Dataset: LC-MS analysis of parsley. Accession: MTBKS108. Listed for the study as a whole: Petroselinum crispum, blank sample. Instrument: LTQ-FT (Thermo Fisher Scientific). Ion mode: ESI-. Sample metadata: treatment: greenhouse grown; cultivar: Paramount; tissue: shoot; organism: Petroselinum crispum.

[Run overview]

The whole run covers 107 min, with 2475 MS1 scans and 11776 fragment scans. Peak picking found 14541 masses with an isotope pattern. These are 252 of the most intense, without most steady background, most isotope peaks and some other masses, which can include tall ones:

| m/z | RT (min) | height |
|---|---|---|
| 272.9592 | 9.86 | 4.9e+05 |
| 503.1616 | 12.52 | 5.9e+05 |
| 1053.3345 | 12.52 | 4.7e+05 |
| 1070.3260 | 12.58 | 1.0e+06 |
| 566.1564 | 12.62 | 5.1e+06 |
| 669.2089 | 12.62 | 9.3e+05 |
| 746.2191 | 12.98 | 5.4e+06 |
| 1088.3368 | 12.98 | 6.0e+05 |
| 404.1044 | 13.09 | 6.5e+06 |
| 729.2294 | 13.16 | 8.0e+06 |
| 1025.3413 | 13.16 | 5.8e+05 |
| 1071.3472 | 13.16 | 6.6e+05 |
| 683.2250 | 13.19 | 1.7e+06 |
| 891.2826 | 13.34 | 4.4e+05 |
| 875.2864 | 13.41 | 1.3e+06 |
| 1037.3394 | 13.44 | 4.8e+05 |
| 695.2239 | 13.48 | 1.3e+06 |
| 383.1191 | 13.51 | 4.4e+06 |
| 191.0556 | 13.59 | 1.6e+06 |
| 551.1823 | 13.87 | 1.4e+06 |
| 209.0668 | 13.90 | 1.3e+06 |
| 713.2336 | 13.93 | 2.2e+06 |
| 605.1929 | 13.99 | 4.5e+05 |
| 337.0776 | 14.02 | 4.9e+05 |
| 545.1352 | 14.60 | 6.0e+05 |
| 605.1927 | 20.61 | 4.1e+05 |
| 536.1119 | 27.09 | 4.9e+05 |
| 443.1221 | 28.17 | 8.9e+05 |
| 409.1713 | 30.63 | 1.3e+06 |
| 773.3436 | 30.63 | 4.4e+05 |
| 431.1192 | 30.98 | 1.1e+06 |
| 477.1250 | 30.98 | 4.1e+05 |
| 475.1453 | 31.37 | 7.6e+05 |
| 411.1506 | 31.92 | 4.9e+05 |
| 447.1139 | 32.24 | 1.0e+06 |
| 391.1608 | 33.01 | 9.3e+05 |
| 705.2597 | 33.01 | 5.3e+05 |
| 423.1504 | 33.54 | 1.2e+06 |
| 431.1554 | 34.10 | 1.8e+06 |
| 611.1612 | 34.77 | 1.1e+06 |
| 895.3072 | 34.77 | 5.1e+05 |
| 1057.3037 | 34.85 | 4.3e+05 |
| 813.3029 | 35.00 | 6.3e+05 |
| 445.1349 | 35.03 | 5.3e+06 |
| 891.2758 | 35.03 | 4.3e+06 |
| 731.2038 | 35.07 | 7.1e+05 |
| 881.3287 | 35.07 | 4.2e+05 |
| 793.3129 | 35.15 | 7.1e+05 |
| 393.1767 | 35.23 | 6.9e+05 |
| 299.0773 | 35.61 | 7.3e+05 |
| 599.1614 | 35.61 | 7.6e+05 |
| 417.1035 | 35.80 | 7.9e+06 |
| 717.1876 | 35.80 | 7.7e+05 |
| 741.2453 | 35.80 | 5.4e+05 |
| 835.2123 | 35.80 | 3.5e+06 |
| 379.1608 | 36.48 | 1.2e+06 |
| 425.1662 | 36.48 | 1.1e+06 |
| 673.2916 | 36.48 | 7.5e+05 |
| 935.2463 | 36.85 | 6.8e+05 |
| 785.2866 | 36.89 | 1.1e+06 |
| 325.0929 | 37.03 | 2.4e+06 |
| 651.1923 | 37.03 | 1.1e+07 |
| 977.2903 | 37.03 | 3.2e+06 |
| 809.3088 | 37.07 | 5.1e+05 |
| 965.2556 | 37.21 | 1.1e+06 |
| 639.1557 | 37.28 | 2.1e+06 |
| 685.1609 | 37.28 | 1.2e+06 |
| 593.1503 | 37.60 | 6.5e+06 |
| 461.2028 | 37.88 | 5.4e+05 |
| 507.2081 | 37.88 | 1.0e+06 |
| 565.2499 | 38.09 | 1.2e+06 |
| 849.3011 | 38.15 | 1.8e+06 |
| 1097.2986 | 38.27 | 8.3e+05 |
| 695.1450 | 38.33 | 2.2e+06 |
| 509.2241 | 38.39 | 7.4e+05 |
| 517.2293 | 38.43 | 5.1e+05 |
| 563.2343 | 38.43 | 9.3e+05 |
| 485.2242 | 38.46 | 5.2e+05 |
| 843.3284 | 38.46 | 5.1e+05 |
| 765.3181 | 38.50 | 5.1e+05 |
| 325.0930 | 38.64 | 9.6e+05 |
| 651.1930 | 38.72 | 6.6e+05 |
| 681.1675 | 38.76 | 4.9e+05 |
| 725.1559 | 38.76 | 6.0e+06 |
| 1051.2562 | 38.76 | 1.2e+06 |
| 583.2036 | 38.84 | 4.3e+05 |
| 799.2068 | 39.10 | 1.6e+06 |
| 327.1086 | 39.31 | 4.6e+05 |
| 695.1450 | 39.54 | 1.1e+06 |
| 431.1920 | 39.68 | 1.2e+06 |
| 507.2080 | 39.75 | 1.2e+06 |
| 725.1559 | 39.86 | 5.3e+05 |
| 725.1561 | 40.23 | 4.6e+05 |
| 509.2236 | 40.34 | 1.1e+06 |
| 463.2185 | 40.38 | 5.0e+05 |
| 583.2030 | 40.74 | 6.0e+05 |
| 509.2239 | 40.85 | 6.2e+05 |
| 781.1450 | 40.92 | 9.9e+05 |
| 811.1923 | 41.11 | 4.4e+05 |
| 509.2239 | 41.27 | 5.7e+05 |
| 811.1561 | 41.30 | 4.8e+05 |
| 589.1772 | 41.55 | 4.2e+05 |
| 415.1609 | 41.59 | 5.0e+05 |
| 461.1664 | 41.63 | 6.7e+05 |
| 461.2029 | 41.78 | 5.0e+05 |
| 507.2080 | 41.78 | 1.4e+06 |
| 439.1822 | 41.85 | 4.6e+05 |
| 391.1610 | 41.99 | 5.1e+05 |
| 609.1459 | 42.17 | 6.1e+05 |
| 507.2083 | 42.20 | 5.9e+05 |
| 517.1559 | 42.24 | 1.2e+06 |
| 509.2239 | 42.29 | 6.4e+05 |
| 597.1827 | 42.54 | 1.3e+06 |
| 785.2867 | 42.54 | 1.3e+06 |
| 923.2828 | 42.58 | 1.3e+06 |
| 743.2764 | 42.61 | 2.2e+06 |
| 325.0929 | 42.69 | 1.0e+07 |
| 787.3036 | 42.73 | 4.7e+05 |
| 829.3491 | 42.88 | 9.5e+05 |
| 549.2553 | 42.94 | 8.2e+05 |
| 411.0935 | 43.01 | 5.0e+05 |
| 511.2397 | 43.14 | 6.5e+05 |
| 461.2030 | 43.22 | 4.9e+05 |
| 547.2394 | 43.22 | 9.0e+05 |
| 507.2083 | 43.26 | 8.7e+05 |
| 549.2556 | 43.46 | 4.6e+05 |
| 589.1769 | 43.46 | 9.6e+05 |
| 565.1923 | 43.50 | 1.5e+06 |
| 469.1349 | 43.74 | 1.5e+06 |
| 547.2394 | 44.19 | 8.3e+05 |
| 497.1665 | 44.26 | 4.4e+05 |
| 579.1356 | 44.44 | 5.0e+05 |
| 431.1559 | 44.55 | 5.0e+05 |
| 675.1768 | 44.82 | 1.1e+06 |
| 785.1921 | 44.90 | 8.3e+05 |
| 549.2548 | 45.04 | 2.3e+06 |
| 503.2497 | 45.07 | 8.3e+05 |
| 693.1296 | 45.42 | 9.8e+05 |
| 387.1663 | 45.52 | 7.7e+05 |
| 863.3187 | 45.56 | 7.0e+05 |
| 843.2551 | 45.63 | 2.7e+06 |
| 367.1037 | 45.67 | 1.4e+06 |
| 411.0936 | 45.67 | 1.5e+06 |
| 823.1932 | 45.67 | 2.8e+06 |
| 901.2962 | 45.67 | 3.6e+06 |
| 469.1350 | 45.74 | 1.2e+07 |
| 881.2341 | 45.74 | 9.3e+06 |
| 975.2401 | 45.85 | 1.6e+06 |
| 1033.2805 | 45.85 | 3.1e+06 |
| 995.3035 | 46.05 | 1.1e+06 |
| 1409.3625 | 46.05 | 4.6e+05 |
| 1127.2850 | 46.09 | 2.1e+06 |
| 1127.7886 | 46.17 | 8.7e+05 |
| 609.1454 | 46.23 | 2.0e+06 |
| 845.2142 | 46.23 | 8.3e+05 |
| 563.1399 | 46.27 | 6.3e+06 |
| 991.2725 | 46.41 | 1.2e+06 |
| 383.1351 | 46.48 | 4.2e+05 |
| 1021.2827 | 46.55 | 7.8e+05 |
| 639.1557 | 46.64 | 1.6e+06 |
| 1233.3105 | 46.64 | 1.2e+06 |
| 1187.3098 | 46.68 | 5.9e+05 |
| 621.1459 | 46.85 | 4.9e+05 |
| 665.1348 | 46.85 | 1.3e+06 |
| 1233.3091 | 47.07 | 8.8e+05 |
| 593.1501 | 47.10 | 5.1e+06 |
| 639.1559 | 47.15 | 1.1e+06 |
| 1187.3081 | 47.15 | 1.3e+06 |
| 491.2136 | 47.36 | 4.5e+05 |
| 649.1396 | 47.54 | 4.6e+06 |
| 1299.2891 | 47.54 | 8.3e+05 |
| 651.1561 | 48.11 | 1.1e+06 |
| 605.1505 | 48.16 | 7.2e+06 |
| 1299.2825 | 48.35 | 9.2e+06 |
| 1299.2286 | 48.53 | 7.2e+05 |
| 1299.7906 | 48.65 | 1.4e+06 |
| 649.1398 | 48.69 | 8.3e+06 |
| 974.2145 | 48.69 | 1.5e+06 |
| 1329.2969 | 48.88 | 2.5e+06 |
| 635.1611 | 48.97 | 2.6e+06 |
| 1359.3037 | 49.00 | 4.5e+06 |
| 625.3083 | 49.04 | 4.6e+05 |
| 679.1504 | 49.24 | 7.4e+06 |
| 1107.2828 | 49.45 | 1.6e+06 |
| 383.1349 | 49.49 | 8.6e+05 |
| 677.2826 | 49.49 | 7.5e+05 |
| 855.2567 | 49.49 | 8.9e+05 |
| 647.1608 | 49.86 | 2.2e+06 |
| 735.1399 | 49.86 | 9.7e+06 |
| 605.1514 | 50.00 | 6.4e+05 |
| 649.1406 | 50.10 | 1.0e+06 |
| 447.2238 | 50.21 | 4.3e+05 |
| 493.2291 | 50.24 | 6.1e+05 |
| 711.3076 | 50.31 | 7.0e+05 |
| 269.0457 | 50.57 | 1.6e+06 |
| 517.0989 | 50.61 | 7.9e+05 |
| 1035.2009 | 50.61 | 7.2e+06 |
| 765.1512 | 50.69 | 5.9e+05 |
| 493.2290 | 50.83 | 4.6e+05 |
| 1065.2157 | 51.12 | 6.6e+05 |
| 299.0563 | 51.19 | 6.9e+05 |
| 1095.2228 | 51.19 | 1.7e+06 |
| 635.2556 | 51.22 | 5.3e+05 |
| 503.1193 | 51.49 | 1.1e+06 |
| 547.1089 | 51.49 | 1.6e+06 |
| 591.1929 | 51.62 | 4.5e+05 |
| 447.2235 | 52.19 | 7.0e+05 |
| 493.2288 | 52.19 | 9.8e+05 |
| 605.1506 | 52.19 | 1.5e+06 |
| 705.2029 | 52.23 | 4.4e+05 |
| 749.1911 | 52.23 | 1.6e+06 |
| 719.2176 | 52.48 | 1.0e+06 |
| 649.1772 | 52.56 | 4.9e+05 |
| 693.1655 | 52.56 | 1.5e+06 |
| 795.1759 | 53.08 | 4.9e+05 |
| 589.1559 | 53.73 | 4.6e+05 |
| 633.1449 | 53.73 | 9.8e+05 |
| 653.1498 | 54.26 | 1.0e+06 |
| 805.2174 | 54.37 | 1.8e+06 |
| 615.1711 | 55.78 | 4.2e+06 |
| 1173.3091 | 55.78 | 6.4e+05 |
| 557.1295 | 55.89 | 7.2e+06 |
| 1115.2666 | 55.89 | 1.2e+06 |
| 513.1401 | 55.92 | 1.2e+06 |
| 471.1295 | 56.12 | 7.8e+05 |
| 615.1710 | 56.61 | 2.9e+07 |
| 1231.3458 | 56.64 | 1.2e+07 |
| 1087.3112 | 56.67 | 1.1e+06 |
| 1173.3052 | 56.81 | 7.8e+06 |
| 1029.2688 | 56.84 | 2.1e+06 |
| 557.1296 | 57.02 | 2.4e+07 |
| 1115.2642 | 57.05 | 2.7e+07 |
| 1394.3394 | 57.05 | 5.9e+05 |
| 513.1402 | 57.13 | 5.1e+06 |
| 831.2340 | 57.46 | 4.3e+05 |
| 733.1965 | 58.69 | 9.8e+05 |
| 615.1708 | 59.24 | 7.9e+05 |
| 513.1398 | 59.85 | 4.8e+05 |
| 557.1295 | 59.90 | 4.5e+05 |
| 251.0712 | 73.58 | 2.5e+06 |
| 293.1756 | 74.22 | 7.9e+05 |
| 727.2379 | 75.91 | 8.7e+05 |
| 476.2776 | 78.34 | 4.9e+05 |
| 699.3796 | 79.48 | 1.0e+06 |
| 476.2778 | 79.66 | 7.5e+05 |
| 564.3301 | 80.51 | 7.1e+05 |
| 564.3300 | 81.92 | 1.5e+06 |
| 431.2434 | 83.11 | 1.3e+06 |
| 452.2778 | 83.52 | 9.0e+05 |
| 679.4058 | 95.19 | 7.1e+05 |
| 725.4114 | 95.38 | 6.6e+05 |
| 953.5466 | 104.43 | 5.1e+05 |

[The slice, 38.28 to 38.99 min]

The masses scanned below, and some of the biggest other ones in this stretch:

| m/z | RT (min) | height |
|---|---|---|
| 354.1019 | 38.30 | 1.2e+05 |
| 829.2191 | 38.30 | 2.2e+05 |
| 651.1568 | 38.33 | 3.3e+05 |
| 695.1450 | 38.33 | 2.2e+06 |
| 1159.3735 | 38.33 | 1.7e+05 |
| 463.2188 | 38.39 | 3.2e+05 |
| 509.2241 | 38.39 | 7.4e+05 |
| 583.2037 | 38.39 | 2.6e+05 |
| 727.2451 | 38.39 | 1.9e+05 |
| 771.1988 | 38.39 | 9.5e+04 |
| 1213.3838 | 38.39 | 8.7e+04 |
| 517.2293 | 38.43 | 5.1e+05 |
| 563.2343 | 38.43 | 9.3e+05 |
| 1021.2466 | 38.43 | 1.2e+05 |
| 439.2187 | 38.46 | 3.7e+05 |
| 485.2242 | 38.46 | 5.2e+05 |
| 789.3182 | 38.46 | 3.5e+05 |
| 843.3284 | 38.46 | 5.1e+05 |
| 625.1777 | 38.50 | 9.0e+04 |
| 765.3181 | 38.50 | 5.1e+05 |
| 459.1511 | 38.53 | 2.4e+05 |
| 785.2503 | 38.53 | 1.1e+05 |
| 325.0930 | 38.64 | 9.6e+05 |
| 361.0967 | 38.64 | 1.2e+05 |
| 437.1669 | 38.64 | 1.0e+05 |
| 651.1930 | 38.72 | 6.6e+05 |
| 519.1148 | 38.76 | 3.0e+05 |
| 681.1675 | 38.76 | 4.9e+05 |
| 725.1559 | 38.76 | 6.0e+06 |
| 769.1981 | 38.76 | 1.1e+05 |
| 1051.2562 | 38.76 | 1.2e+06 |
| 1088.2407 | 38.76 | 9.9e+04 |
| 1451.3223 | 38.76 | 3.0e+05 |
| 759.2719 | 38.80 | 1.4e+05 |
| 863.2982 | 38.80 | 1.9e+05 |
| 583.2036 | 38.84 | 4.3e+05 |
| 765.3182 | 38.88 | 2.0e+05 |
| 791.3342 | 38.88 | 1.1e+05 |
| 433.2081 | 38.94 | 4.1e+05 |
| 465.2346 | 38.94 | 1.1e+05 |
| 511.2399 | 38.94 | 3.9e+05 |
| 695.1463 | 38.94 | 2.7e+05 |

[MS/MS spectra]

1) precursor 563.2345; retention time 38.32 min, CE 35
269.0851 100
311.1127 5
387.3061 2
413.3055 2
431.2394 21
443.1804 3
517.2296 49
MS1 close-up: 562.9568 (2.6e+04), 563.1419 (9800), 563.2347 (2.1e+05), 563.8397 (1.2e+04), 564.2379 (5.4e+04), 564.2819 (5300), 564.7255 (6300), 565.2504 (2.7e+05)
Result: The ion is C25H39O14-. A better scan would help confirm this.

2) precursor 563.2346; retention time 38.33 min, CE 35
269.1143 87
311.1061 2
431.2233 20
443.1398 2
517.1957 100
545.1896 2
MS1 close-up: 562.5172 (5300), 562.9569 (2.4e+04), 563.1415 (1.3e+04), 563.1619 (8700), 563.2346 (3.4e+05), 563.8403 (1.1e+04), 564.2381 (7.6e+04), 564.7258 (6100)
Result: The ion is C25H39O14-. A better scan would help confirm this. Much of the strong signal is not assigned to this ion.

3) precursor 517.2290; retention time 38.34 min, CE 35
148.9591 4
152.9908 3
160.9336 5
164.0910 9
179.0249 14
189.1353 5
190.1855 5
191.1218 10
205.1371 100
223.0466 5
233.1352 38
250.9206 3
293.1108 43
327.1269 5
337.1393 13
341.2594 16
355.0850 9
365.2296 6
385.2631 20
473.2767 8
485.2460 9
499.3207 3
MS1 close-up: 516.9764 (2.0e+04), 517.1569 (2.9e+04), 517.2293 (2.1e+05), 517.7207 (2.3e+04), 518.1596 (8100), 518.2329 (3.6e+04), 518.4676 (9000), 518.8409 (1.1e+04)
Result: Comes out with scan 1, whose fragments include this mass, so it may be a piece formed before the scan. Without that clue: Tentative composition C24H37O12-. This ion alone may not settle the call. Much of the strong signal is not assigned to this ion.

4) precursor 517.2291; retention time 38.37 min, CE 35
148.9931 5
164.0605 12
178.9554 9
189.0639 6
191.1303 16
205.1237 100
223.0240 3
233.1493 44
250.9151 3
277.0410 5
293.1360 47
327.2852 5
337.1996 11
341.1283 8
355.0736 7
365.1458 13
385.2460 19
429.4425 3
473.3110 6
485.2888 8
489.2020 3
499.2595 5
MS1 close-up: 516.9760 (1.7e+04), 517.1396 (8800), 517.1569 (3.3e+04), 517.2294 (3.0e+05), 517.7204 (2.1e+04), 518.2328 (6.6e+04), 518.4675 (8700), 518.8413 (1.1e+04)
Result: Comes out with scan 1, which has this ion among its fragments, so it may be a piece formed before the scan. Without that clue: Tentative composition C24H37O12-. This ion alone may not settle the call.

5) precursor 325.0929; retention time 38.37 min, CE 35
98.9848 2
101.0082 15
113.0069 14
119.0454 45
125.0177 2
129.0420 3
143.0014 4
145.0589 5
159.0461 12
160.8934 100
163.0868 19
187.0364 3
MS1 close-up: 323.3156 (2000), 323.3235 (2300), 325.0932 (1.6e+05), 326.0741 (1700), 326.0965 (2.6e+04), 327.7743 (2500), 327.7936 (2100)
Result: Tentative composition C15H17O8-. Much of the strong signal is not assigned to this ion.

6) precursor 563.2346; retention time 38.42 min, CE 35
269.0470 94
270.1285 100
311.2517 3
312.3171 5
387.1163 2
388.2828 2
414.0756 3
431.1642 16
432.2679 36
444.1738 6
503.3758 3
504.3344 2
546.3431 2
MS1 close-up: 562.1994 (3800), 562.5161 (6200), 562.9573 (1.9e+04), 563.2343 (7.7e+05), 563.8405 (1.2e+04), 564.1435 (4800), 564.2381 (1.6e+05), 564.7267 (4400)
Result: Tentative composition C25H39O14-. A better scan would help confirm this.

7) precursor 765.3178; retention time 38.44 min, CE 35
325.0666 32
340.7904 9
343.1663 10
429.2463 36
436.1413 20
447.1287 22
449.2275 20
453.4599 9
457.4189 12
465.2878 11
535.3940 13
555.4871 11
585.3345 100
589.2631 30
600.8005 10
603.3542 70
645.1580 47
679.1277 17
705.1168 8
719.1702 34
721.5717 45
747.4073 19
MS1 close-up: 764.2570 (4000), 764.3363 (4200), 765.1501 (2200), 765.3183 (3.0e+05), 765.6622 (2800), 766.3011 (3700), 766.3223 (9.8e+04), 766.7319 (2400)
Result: Tentative composition C34H53O19-. A better scan would help confirm this. Much of the strong signal is not assigned to this ion.

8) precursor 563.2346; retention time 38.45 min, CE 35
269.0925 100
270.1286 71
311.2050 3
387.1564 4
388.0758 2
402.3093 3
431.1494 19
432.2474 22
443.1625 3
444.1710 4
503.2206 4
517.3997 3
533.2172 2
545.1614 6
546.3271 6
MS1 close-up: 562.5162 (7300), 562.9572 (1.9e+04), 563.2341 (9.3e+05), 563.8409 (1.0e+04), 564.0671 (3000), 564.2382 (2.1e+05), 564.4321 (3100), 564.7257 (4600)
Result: Tentative composition C25H39O14-. A better scan would help confirm this. Much of the strong signal is not assigned to this ion.

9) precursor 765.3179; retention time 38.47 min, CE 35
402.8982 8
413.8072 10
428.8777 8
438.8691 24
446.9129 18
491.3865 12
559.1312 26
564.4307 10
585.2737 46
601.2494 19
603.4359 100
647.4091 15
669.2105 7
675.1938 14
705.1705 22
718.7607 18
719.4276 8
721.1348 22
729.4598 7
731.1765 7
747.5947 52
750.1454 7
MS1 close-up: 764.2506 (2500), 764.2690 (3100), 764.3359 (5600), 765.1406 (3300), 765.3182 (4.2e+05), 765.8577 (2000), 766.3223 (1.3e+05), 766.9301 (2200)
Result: Tentative composition C34H53O19-. A better scan would help confirm this. Much of the strong signal is not assigned to this ion.

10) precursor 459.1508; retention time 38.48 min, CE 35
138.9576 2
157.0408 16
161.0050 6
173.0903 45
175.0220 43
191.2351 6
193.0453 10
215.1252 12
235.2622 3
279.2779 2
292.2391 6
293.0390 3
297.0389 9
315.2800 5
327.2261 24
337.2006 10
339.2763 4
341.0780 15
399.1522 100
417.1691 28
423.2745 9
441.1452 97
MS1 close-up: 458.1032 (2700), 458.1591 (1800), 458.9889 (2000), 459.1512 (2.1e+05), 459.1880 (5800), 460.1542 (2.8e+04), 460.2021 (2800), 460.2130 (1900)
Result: Tentative composition C20H27O12-. A better scan would help confirm this.

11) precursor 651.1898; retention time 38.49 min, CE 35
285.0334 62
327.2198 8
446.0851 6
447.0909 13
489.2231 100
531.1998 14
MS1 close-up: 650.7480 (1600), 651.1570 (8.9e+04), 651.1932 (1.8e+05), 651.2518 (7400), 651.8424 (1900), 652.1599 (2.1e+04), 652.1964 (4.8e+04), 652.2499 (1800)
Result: Tentative composition C30H35O16-. A better scan would help confirm this. Much of the strong signal is not assigned to this ion.

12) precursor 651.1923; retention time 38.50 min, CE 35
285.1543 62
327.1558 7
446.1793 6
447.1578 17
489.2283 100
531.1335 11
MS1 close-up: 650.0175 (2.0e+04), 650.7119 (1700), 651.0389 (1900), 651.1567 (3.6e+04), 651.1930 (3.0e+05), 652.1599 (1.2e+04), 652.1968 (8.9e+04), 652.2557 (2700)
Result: Tentative composition C30H35O16-. A better scan would help confirm this. Much of the strong signal is not assigned to this ion.

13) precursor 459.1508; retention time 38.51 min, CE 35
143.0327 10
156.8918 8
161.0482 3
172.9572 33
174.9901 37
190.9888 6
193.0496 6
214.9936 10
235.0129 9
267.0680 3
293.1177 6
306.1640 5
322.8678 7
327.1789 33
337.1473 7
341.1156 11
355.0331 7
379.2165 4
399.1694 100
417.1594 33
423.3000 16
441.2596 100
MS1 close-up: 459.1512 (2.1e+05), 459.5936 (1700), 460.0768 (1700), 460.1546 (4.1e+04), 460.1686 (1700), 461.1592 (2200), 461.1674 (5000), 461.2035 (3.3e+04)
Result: Tentative composition C20H27O12-. A better scan would help confirm this.

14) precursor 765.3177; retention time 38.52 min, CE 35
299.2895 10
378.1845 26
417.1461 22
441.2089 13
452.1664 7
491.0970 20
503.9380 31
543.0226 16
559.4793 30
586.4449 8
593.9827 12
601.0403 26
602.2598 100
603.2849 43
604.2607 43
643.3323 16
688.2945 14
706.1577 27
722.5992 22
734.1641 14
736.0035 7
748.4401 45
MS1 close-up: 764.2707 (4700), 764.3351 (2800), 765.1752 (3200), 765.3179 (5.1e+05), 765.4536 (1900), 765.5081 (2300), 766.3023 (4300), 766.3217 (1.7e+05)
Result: Tentative composition C34H53O19-. A better scan would help confirm this.

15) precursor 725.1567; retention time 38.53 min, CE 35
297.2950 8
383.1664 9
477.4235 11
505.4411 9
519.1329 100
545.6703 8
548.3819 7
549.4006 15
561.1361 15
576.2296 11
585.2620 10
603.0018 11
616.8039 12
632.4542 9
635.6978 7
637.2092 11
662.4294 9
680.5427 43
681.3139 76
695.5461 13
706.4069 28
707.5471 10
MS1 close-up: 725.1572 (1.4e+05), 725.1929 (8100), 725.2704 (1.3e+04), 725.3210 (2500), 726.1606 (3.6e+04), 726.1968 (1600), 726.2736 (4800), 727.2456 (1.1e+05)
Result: Tentative composition C31H33O20-. A better scan would help confirm this. Much of the strong signal is not assigned to this ion.

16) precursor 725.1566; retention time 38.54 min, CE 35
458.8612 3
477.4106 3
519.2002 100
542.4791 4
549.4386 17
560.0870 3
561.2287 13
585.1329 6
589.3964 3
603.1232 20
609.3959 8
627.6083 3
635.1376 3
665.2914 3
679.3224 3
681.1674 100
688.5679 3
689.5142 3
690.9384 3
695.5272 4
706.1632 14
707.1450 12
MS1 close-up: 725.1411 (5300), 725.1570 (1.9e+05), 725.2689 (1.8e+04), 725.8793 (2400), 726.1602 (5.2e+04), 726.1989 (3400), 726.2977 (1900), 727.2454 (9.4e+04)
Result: Tentative composition C31H33O20-. Estimated probability 0.74.
Annotated peaks:
m/z 681.1674 C30H33O18- (CO2 lost)
m/z 707.1450 C31H31O19- (H2O lost)

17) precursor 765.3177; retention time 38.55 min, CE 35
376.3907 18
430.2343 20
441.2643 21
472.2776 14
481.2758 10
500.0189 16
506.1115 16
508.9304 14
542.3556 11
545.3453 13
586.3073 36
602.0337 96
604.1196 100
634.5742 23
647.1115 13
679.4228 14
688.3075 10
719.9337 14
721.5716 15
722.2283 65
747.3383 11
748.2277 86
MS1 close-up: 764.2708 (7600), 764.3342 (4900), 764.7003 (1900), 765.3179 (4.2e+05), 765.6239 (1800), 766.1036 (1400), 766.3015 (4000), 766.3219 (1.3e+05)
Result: Tentative composition C34H53O19-. A better scan would help confirm this. Much of the strong signal is not assigned to this ion.

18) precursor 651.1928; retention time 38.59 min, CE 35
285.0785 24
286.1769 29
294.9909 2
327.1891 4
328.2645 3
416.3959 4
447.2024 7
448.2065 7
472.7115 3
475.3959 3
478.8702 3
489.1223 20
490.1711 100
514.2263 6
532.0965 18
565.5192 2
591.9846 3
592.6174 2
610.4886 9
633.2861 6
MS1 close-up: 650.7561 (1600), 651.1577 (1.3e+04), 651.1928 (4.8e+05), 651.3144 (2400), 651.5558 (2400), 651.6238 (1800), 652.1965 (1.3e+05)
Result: Tentative composition C30H35O16-. A better scan would help confirm this. Estimated probability 0.79.
Annotated peaks:
m/z 447.2024 C24H31O8-
m/z 490.1711 C21H30O13-•

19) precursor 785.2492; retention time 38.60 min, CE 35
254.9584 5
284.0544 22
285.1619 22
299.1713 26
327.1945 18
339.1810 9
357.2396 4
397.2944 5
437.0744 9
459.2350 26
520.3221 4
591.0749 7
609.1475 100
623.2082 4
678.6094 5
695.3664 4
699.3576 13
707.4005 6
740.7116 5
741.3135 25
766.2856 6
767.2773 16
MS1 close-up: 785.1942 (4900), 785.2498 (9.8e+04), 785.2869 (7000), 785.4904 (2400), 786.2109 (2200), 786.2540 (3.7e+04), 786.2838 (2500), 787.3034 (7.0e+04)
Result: Tentative composition C40H41N4O11S-. Estimated probability 0.57.
Annotated peaks:
m/z 284.0544 C19H10NS-
m/z 285.1619 C17H21N2O2-
m/z 339.1810 C18H27O6-
m/z 437.0744 C20H13N4O8-
Chance of each structure for C40H42N4O11S [M-H]-:
ecteinascidin 786, COc1cc2c(cc1O)CCNC21C[S+]([O-])C2c3c(OC(C)=O)c(C)c4c(c3C(COC1=O)N1C(C#N)C3Cc5cc(C)c(OC)c(O)c5C(C21)N3C)OCO4: 20%
none of these: 80%

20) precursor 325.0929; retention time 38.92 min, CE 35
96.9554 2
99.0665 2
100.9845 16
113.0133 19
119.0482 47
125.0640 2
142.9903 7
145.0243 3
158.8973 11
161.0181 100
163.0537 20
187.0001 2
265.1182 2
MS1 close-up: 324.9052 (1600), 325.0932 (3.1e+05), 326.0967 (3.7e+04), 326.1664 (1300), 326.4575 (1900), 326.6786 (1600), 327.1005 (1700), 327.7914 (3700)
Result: Tentative composition C15H17O8-. A better scan would help confirm this. Much of the strong signal is not assigned to this ion.

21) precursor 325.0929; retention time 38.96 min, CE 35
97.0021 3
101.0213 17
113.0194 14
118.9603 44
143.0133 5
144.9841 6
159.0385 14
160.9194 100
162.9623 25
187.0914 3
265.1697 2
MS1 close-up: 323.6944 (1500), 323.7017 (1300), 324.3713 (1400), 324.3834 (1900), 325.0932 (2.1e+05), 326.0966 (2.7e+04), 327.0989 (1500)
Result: Tentative composition C15H17O8-. A better scan would help confirm this. Much of the strong signal is not assigned to this ion.

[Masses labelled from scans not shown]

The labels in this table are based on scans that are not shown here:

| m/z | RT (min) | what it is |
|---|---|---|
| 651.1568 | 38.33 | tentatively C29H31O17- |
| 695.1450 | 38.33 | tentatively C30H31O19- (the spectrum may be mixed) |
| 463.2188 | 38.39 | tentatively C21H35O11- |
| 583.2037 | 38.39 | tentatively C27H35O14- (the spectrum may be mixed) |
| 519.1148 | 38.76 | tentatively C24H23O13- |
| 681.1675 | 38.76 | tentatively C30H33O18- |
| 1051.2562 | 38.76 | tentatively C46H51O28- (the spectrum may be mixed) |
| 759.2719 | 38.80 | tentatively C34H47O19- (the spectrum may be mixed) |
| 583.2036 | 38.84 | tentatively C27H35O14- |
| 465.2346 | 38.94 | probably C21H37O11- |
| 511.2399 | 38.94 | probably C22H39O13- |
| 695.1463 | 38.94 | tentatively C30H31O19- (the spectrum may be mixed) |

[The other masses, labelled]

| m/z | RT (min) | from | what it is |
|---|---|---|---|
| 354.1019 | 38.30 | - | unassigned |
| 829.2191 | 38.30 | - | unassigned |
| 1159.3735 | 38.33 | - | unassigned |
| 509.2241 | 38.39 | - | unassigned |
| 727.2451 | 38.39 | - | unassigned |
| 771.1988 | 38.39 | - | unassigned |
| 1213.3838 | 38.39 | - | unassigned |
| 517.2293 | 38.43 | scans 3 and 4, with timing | C24H37O12-, probably an in-source fragment of the molecule that gives 563.2343 (C25H39O14-) |
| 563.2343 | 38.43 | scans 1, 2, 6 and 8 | probably C25H39O14- |
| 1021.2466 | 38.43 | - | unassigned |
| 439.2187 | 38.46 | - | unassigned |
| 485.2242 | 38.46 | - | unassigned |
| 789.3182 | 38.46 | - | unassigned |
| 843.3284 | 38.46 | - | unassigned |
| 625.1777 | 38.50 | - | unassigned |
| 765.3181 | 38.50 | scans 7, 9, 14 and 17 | tentatively C34H53O19- (the spectrum may be mixed) |
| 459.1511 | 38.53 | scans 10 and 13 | tentatively C20H27O12- |
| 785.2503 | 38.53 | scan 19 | tentatively C40H41N4O11S- |
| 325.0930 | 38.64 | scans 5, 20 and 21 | tentatively C15H17O8- (the spectrum may be mixed) |
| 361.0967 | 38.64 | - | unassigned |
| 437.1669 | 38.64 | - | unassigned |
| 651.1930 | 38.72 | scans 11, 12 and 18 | tentatively C30H35O16- (the spectrum may be mixed) |
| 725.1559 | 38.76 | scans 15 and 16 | tentatively C31H33O20- (the spectrum may be mixed) |
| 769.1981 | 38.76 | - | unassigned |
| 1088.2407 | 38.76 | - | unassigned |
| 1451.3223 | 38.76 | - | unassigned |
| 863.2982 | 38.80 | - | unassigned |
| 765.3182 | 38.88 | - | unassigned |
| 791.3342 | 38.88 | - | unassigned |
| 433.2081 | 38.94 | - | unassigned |